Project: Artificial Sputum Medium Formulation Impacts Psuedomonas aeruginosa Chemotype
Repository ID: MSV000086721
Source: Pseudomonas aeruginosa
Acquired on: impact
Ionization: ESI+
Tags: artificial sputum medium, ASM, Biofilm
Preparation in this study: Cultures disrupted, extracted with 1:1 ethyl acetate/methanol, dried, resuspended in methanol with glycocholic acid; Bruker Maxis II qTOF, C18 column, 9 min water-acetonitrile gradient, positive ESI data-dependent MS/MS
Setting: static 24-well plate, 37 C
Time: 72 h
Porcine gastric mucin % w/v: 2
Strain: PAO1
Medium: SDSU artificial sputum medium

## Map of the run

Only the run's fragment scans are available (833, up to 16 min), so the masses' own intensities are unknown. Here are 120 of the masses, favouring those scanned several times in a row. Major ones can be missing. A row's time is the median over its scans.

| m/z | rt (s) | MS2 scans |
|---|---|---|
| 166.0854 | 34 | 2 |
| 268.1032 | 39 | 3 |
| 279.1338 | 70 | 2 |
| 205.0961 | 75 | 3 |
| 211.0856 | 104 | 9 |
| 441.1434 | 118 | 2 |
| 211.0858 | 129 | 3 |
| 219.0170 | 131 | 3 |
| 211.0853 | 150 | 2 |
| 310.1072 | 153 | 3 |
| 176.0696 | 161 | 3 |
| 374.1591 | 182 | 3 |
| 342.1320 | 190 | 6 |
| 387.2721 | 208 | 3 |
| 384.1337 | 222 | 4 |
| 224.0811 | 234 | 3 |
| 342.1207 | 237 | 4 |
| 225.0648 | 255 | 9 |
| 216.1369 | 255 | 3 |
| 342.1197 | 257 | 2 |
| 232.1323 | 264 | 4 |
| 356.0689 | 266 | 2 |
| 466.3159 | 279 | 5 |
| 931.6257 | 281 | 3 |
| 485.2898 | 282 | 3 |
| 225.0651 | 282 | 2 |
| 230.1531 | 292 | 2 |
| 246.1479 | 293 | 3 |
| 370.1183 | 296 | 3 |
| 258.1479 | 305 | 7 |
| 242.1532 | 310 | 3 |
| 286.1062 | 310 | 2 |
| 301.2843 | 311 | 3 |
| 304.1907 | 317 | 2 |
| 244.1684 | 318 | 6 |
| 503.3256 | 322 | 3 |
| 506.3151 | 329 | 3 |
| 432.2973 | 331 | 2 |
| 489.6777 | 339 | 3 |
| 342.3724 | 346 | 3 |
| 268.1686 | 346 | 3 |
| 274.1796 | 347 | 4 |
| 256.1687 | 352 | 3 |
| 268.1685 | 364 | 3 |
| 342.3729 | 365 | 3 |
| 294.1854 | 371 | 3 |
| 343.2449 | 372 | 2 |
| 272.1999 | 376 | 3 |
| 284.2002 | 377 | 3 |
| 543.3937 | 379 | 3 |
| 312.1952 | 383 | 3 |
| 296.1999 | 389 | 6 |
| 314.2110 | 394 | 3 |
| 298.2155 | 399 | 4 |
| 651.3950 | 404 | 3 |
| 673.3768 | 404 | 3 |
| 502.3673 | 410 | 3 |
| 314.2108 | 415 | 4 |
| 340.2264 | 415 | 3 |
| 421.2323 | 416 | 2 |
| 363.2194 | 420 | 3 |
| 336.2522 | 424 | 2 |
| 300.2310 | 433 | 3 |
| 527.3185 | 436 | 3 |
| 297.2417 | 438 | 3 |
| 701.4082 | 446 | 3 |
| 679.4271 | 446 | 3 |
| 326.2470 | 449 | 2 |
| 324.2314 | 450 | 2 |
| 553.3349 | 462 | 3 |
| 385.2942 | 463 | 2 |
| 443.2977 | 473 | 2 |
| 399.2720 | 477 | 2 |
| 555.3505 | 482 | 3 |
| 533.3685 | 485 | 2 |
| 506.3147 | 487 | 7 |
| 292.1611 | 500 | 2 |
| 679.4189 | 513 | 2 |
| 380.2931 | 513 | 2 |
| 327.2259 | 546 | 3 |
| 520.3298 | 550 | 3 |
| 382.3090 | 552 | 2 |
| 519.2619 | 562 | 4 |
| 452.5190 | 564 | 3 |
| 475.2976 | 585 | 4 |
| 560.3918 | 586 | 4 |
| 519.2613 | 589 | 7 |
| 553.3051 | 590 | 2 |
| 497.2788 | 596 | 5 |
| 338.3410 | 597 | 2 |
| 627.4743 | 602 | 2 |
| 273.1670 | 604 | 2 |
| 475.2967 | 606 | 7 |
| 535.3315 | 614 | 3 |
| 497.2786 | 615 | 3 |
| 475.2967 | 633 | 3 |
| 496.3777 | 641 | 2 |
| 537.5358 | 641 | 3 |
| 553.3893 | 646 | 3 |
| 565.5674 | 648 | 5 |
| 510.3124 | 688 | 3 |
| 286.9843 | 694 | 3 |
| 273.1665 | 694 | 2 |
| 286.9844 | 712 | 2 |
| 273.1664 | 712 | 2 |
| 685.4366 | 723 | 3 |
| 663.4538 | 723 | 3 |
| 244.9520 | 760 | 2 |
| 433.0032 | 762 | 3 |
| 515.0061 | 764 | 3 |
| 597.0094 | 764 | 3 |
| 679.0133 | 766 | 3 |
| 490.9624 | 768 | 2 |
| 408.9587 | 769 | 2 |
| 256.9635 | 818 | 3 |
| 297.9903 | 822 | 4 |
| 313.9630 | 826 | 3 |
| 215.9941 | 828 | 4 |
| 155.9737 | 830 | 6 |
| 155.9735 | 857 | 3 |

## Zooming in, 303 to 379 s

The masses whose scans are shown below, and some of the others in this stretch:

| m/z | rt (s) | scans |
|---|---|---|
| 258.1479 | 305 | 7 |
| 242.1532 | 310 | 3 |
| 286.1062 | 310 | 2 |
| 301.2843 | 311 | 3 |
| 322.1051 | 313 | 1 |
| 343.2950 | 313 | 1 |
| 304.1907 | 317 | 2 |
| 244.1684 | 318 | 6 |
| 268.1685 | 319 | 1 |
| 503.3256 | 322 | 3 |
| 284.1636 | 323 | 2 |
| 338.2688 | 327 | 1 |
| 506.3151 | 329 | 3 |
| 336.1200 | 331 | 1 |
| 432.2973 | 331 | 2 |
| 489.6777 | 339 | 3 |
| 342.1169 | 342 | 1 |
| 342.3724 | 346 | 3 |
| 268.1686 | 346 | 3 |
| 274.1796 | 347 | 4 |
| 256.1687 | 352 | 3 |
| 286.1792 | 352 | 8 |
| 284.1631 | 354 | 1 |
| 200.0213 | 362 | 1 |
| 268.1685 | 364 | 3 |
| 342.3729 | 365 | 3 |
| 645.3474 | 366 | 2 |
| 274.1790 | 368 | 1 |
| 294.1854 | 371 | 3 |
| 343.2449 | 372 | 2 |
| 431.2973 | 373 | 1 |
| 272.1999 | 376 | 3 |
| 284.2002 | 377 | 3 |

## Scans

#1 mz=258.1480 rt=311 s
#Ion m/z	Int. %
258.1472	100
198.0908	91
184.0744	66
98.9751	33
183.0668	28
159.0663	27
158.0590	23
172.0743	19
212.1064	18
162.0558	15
Losses from the precursor: C2H6O to 212.1064. No formula scored well. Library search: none.

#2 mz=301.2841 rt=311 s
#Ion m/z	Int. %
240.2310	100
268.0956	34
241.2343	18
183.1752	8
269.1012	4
[M+H]+ of C17H36N2O2; a weak lead is lauramidopropyl dimethylamine oxide, CCCCCCCCCCCC(=O)NCCC[N+](C)(C)[O-] or something close to it. Confidence 0.68.
Peak formulas, by exact mass:
- 240.2310 = C15H30NO+ (C2H7NO lost)

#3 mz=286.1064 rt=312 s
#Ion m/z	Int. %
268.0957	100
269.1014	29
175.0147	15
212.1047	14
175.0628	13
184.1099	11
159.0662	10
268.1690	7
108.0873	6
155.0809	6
C16H16NO4+; most likely C16H15NO4 as [M+H]+. No structure assigned. Confidence 0.90.
Ranked candidates for C16H15NO4 [M+H]+:
- Coumarin 343, O=C(O)c1cc2cc3c4c(c2oc1=O)CCCN4CCC3 (46%)
- not listed (54%)
Peak formulas, by exact mass:
- 268.0957 = C16H14NO3+ (H2O lost)
- 212.1047 = C14H14NO+ (C2H2O3 lost)
- 175.0628 = C10H9NO2+•

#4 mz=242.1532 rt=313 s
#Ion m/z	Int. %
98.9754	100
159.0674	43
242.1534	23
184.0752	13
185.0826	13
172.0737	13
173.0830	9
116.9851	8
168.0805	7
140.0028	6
The ion is C16H20NO+.

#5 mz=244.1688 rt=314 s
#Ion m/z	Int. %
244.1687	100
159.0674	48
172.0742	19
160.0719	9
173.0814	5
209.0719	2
C16H22NO+; most likely C16H21NO as [M+H]+. No structure assigned. A better scan would help confirm this. Confidence 0.80.
Ranked candidates for C16H21NO [M+H]+:
- HHQ, CCCCCCCc1cc(=O)c2ccccc2[nH]1 (18%)
- 2-(5-methylhexyl)-1H-quinolin-4-one, CC(C)CCCCc1cc(=O)c2ccccc2[nH]1 (16%)
- not listed (66%)
Peak formulas, by exact mass:
- 244.1687 = C16H22NO+ (precursor)
- 172.0742 = C11H10NO+ (C5H12 lost)
- 159.0674 = C10H9NO+•

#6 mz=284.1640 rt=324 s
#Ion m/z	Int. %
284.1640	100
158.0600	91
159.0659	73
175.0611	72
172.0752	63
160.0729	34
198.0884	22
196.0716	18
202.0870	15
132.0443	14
C18H22NO2+; most likely C18H21NO2 as [M+H]+. No structure assigned. Confidence 0.80. Class: Quinolines and derivatives.
Ranked candidates for C18H21NO2 [M+H]+:
- CCC=CCC=CCCc1cc(O)c2ccccc2[n+]1[O-] (in silico) (11%)
- not listed (89%)
Peak formulas, by exact mass:
- 284.1640 = C18H22NO2+ (precursor)
- 175.0611 = C10H9NO2+•
- 172.0752 = C11H10NO+
- 158.0600 = C10H8NO+
- 132.0443 = C8H6NO+

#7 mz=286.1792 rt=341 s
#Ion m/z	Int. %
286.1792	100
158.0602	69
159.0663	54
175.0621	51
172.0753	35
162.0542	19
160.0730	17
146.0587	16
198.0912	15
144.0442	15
[M+H]+ of C18H23NO2; best candidate, uncertain: 1-hydroxy-2-(non-1-en-1-yl)quinolin-4-one, CCCCCCCC=Cc1cc(=O)c2ccccc2n1O. Confidence 0.58. Class: Quinolines and derivatives.
Ranked candidates for C18H23NO2 [M+H]+:
- 1-hydroxy-2-(non-1-en-1-yl)quinolin-4-one, CCCCCCCC=Cc1cc(=O)c2ccccc2n1O (58%)
- CCCCCC=CCc1c(C)c(O)c2ccccc2[n+]1[O-] (17%)
- not listed (25%)
Peak formulas, by exact mass:
- 286.1792 = C18H24NO2+ (precursor)
- 198.0912 = C13H12NO+ (C5H12O lost)
- 175.0621 = C10H9NO2+•
- 172.0753 = C11H10NO+
- 162.0542 = C9H8NO2+
- 159.0663 = C10H9NO+•
- 158.0602 = C10H8NO+
- 146.0587 = C9H8NO+
- 144.0442 = C9H6NO+

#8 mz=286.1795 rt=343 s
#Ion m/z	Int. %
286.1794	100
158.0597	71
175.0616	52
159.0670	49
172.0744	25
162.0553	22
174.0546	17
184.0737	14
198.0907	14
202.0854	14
[M+H]+ of C18H23NO2; best candidate, uncertain: 1-hydroxy-2-(non-1-en-1-yl)quinolin-4-one, CCCCCCCC=Cc1cc(=O)c2ccccc2n1O. Confidence 0.58.
Ranked candidates for C18H23NO2 [M+H]+:
- 1-hydroxy-2-(non-1-en-1-yl)quinolin-4-one, CCCCCCCC=Cc1cc(=O)c2ccccc2n1O (58%)
- CCCCCC=CCc1c(C)c(O)c2ccccc2[n+]1[O-] (17%)
- not listed (25%)
Peak formulas, by exact mass:
- 286.1794 = C18H24NO2+ (precursor)
- 202.0854 = C12H12NO2+ (C6H12 lost)
- 198.0907 = C13H12NO+ (C5H12O lost)
- 175.0616 = C10H9NO2+•
- 174.0546 = C10H8NO2+
- 172.0744 = C11H10NO+
- 162.0553 = C9H8NO2+
- 159.0670 = C10H9NO+•
- 158.0597 = C10H8NO+

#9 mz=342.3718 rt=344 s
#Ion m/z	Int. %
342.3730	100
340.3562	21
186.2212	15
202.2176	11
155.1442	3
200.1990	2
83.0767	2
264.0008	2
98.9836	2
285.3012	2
Best ion formula, uncertain: C22H48NO+.

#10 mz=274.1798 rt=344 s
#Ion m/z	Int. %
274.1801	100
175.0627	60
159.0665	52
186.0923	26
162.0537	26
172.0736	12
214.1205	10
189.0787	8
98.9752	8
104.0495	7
[M+H]+ of C17H23NO2; best candidate, uncertain: 2-n-octyl-4-hydroxyquinoline N-oxide, CCCCCCCCc1cc(O)c2ccccc2[n+]1[O-]. Confidence 0.52.
Ranked candidates for C17H23NO2 [M+H]+:
- 2-n-octyl-4-hydroxyquinoline N-oxide, CCCCCCCCc1cc(O)c2ccccc2[n+]1[O-] (52%)
- 2-heptyl-1-methoxy-4(1H)-quinolinone, CCCCCCCc1cc(=O)c2ccccc2n1OC (15%)
- not listed (33%)
Peak formulas, by exact mass:
- 274.1801 = C17H24NO2+ (precursor)
- 214.1205 = C14H16NO+ (C3H8O lost)
- 189.0787 = C11H11NO2+•
- 175.0627 = C10H9NO2+•
- 162.0537 = C9H8NO2+
- 159.0665 = C10H9NO+•
- 104.0495 = C7H6N+

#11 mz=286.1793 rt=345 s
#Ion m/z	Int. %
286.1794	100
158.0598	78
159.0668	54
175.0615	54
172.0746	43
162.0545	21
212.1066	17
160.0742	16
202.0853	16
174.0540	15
[M+H]+ of C18H23NO2; best candidate, uncertain: 1-hydroxy-2-(non-1-en-1-yl)quinolin-4-one, CCCCCCCC=Cc1cc(=O)c2ccccc2n1O. Confidence 0.58.
Ranked candidates for C18H23NO2 [M+H]+:
- 1-hydroxy-2-(non-1-en-1-yl)quinolin-4-one, CCCCCCCC=Cc1cc(=O)c2ccccc2n1O (58%)
- CCCCCC=CCc1c(C)c(O)c2ccccc2[n+]1[O-] (17%)
- not listed (25%)
Peak formulas, by exact mass:
- 286.1794 = C18H24NO2+ (precursor)
- 212.1066 = C14H14NO+ (C4H10O lost)
- 202.0853 = C12H12NO2+ (C6H12 lost)
- 175.0615 = C10H9NO2+•
- 174.0540 = C10H8NO2+
- 172.0746 = C11H10NO+
- 162.0545 = C9H8NO2+
- 160.0742 = C10H10NO+
- 159.0668 = C10H9NO+•
- 158.0598 = C10H8NO+

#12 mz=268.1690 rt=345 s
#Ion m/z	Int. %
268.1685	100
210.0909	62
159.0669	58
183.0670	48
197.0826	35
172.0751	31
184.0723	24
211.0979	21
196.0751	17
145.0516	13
Tentative formulas, best first: C18H22NO+, score 0.88. The first would be C18H21NO as [M+H]+. Under C18H22NO+: assigned product ions: 210.0909 C14H12NO+, 196.0751 C13H10NO+, 172.0751 C11H10NO+. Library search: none.

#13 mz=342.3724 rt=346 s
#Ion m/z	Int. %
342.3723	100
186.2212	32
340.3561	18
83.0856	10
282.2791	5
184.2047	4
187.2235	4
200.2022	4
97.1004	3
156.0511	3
Best ion formula, uncertain: C22H48NO+. A better scan would help confirm this. Confidence 0.78.
Peak formulas, by exact mass:
- 342.3723 = C22H48NO+ (precursor)
- 186.2212 = C12H28N+
- 184.2047 = C12H26N+
- 97.1004 = C7H13+
- 83.0856 = C6H11+

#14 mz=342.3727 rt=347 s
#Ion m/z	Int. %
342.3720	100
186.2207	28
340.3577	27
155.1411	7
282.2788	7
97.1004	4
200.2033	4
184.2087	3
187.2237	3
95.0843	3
Best ion formula, uncertain: C22H48NO+. A better scan would help confirm this.

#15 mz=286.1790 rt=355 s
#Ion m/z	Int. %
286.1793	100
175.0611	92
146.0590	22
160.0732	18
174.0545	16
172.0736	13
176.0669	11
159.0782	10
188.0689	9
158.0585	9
[M+H]+ of C18H23NO2; best candidate, uncertain: 1-hydroxy-2-(non-1-en-1-yl)quinolin-4-one, CCCCCCCC=Cc1cc(=O)c2ccccc2n1O. Confidence 0.57. Class: Quinolines and derivatives.
Ranked candidates for C18H23NO2 [M+H]+:
- 1-hydroxy-2-(non-1-en-1-yl)quinolin-4-one, CCCCCCCC=Cc1cc(=O)c2ccccc2n1O (57%)
- CCCCCC=CCc1c(C)c(O)c2ccccc2[n+]1[O-] (13%)
- not listed (30%)
Peak formulas, by exact mass:
- 286.1793 = C18H24NO2+ (precursor)
- 188.0689 = C11H10NO2+ (C7H14 lost)
- 175.0611 = C10H9NO2+•
- 174.0545 = C10H8NO2+
- 158.0585 = C10H8NO+
- 146.0590 = C9H8NO+

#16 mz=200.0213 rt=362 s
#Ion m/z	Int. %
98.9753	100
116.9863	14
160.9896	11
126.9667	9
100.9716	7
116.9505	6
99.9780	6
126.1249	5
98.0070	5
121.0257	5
Reads as inorganic or metal-containing ion. Confidence 0.80.

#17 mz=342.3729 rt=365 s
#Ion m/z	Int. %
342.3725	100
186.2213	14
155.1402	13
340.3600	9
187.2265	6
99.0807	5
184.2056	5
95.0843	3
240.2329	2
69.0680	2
Best ion formula, uncertain: C22H48NO+. A better scan would help confirm this.

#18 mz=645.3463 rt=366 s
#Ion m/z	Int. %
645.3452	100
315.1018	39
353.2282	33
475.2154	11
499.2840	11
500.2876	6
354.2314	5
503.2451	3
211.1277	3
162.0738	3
C30H54NaO13+; most likely C30H54O13 as [M+Na]+. No structure assigned. Confidence 0.78.
Ranked candidates for C30H54O13 [M+Na]+:
- CCCCCCCC(CC(=O)O)OC(=O)CC(CCCCC)OC1OC(C)C(O)C(O)C1OC1OC(C)C(O)C(O)C1O (39%)
- CCCCCCCC(CC(=O)OC(CCCCC)CC(=O)O)OC1OC(C)C(O)C(O)C1OC1OC(C)C(O)C(O)C1O (5%)
- not listed (56%)
Peak formulas, by exact mass:
- 645.3452 = C30H54NaO13+ (precursor)
- 499.2840 = C24H44NaO9+

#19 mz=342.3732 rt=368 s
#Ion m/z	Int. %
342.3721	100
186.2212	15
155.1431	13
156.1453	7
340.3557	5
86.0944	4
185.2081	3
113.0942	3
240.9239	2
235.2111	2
Best ion formula, uncertain: C22H48NO+. A better scan would help confirm this.

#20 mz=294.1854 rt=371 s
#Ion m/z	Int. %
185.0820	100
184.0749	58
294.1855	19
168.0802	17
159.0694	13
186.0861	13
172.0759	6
Tentative formulas, best first: C20H24NO+, score 0.83. The first would be C20H23NO as [M+H]+. Under C20H24NO+: fragments: 184.0749 C12H10NO+, 172.0759 C11H10NO+, 168.0802 C12H10N+. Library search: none.

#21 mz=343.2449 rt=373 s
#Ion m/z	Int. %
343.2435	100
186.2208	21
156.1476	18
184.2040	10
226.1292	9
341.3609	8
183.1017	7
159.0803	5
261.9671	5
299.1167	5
No formula scored well. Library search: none.

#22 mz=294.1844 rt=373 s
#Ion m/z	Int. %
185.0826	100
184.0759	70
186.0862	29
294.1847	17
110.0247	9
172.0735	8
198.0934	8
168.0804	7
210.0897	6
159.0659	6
Tentative formulas, best first: C20H24NO+, score 0.91. The first would be C20H23NO as [M+H]+. Under C20H24NO+: assigned product ions: 210.0897 C14H12NO+, 184.0759 C12H10NO+, 168.0804 C12H10N+. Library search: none.

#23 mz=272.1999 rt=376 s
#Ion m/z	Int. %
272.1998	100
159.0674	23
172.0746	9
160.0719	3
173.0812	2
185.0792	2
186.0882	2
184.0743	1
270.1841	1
Likely 2-Nonylquinolin-4(1h)-One, CCCCCCCCCc1cc(=O)c2ccccc2[nH]1 or a close isomer (C18H25NO, [M+H]+). Confidence 0.83. Class: Quinolines and derivatives.
Ranked candidates for C18H25NO [M+H]+:
- 2-Nonylquinolin-4(1h)-One, CCCCCCCCCc1cc(=O)c2ccccc2[nH]1 (33%)
- 3-methyl-2-octyl-1H-quinolin-4-one, CCCCCCCCc1[nH]c2ccccc2c(=O)c1C (4%)
- not listed (63%)
Peak formulas, by exact mass:
- 272.1998 = C18H26NO+ (precursor)
- 172.0746 = C11H10NO+
- 159.0674 = C10H9NO+•

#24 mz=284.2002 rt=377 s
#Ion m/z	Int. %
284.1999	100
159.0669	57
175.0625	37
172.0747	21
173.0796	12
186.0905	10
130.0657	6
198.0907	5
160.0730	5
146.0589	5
C19H26NO+; most likely C19H25NO as [M+H]+. No structure assigned. Confidence 0.85. Class: Quinolines and derivatives.
Ranked candidates for C19H25NO [M+H]+:
- CCCCCCCC=CCc1cc(=O)c2ccccc2[nH]1 (in silico) (10%)
- not listed (90%)
Peak formulas, by exact mass:
- 284.1999 = C19H26NO+ (precursor)
- 198.0907 = C13H12NO+ (C6H14 lost)
- 186.0905 = C12H12NO+ (C7H14 lost)
- 172.0747 = C11H10NO+
- 159.0669 = C10H9NO+•
- 146.0589 = C9H8NO+
- 130.0657 = C9H8N+

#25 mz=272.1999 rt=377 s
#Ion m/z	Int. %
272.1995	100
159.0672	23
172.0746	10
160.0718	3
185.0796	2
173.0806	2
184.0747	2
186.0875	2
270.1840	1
Likely 2-Nonylquinolin-4(1h)-One, CCCCCCCCCc1cc(=O)c2ccccc2[nH]1 or a close isomer (C18H25NO, [M+H]+). Confidence 0.83. Class: Quinolines and derivatives.
Ranked candidates for C18H25NO [M+H]+:
- 2-Nonylquinolin-4(1h)-One, CCCCCCCCCc1cc(=O)c2ccccc2[nH]1 (33%)
- 3-methyl-2-octyl-1H-quinolin-4-one, CCCCCCCCc1[nH]c2ccccc2c(=O)c1C (4%)
- not listed (63%)
Peak formulas, by exact mass:
- 272.1995 = C18H26NO+ (precursor)
- 172.0746 = C11H10NO+
- 159.0672 = C10H9NO+•

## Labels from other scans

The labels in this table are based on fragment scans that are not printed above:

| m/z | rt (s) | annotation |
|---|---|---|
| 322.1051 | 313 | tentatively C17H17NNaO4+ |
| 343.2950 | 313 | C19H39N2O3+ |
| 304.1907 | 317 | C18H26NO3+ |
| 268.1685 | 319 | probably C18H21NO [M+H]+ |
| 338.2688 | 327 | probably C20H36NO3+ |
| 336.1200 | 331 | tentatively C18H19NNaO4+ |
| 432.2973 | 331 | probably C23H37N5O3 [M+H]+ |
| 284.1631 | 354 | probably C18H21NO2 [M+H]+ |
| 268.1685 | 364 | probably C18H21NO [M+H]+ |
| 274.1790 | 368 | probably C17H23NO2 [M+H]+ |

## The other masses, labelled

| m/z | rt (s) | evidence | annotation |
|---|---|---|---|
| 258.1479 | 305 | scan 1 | unknown |
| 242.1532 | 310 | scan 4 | probably C16H20NO+ |
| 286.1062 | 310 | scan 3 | probably C16H15NO4 [M+H]+ |
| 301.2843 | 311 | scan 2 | tentatively lauramidopropyl dimethylamine oxide or an isomer, C17H36N2O2 [M+H]+, usually a lab contaminant |
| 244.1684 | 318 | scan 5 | probably C16H21NO [M+H]+ |
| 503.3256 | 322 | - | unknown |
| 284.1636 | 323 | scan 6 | probably C18H21NO2 [M+H]+ |
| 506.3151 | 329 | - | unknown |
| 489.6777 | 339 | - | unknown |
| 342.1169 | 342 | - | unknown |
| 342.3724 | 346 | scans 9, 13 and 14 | tentatively C22H48NO+ |
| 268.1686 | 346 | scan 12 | unknown |
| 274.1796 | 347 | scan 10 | tentatively 2-n-octyl-4-hydroxyquinoline N-oxide, C17H23NO2 [M+H]+ |
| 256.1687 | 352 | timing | probably [M+H-H2O]+ of the molecule that gives 274.1796 (tentatively 2-n-octyl-4-hydroxyquinoline N-oxide) |
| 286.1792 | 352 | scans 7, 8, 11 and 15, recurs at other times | tentatively 1-hydroxy-2-(non-1-en-1-yl)quinolin-4-one, C18H23NO2 [M+H]+ (perhaps background, or a peak's tail) |
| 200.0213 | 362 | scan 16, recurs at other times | probably an inorganic or metal-containing ion (perhaps background, or a peak's tail) |
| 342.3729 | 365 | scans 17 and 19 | tentatively C22H48NO+ |
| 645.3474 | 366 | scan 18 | probably C30H54O13 [M+Na]+ |
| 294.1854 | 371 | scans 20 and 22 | unknown |
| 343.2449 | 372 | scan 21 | unknown |
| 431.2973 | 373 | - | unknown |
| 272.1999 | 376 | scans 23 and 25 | likely 2-Nonylquinolin-4(1h)-One or an isomer, C18H25NO [M+H]+ |
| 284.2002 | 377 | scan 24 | probably C19H25NO [M+H]+ |

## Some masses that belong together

- At 347 s, 2 masses probably come from one molecule, tentatively 2-n-octyl-4-hydroxyquinoline N-oxide (C17H23NO2): 274.1796 [M+H]+ and 256.1687 [M+H-H2O]+.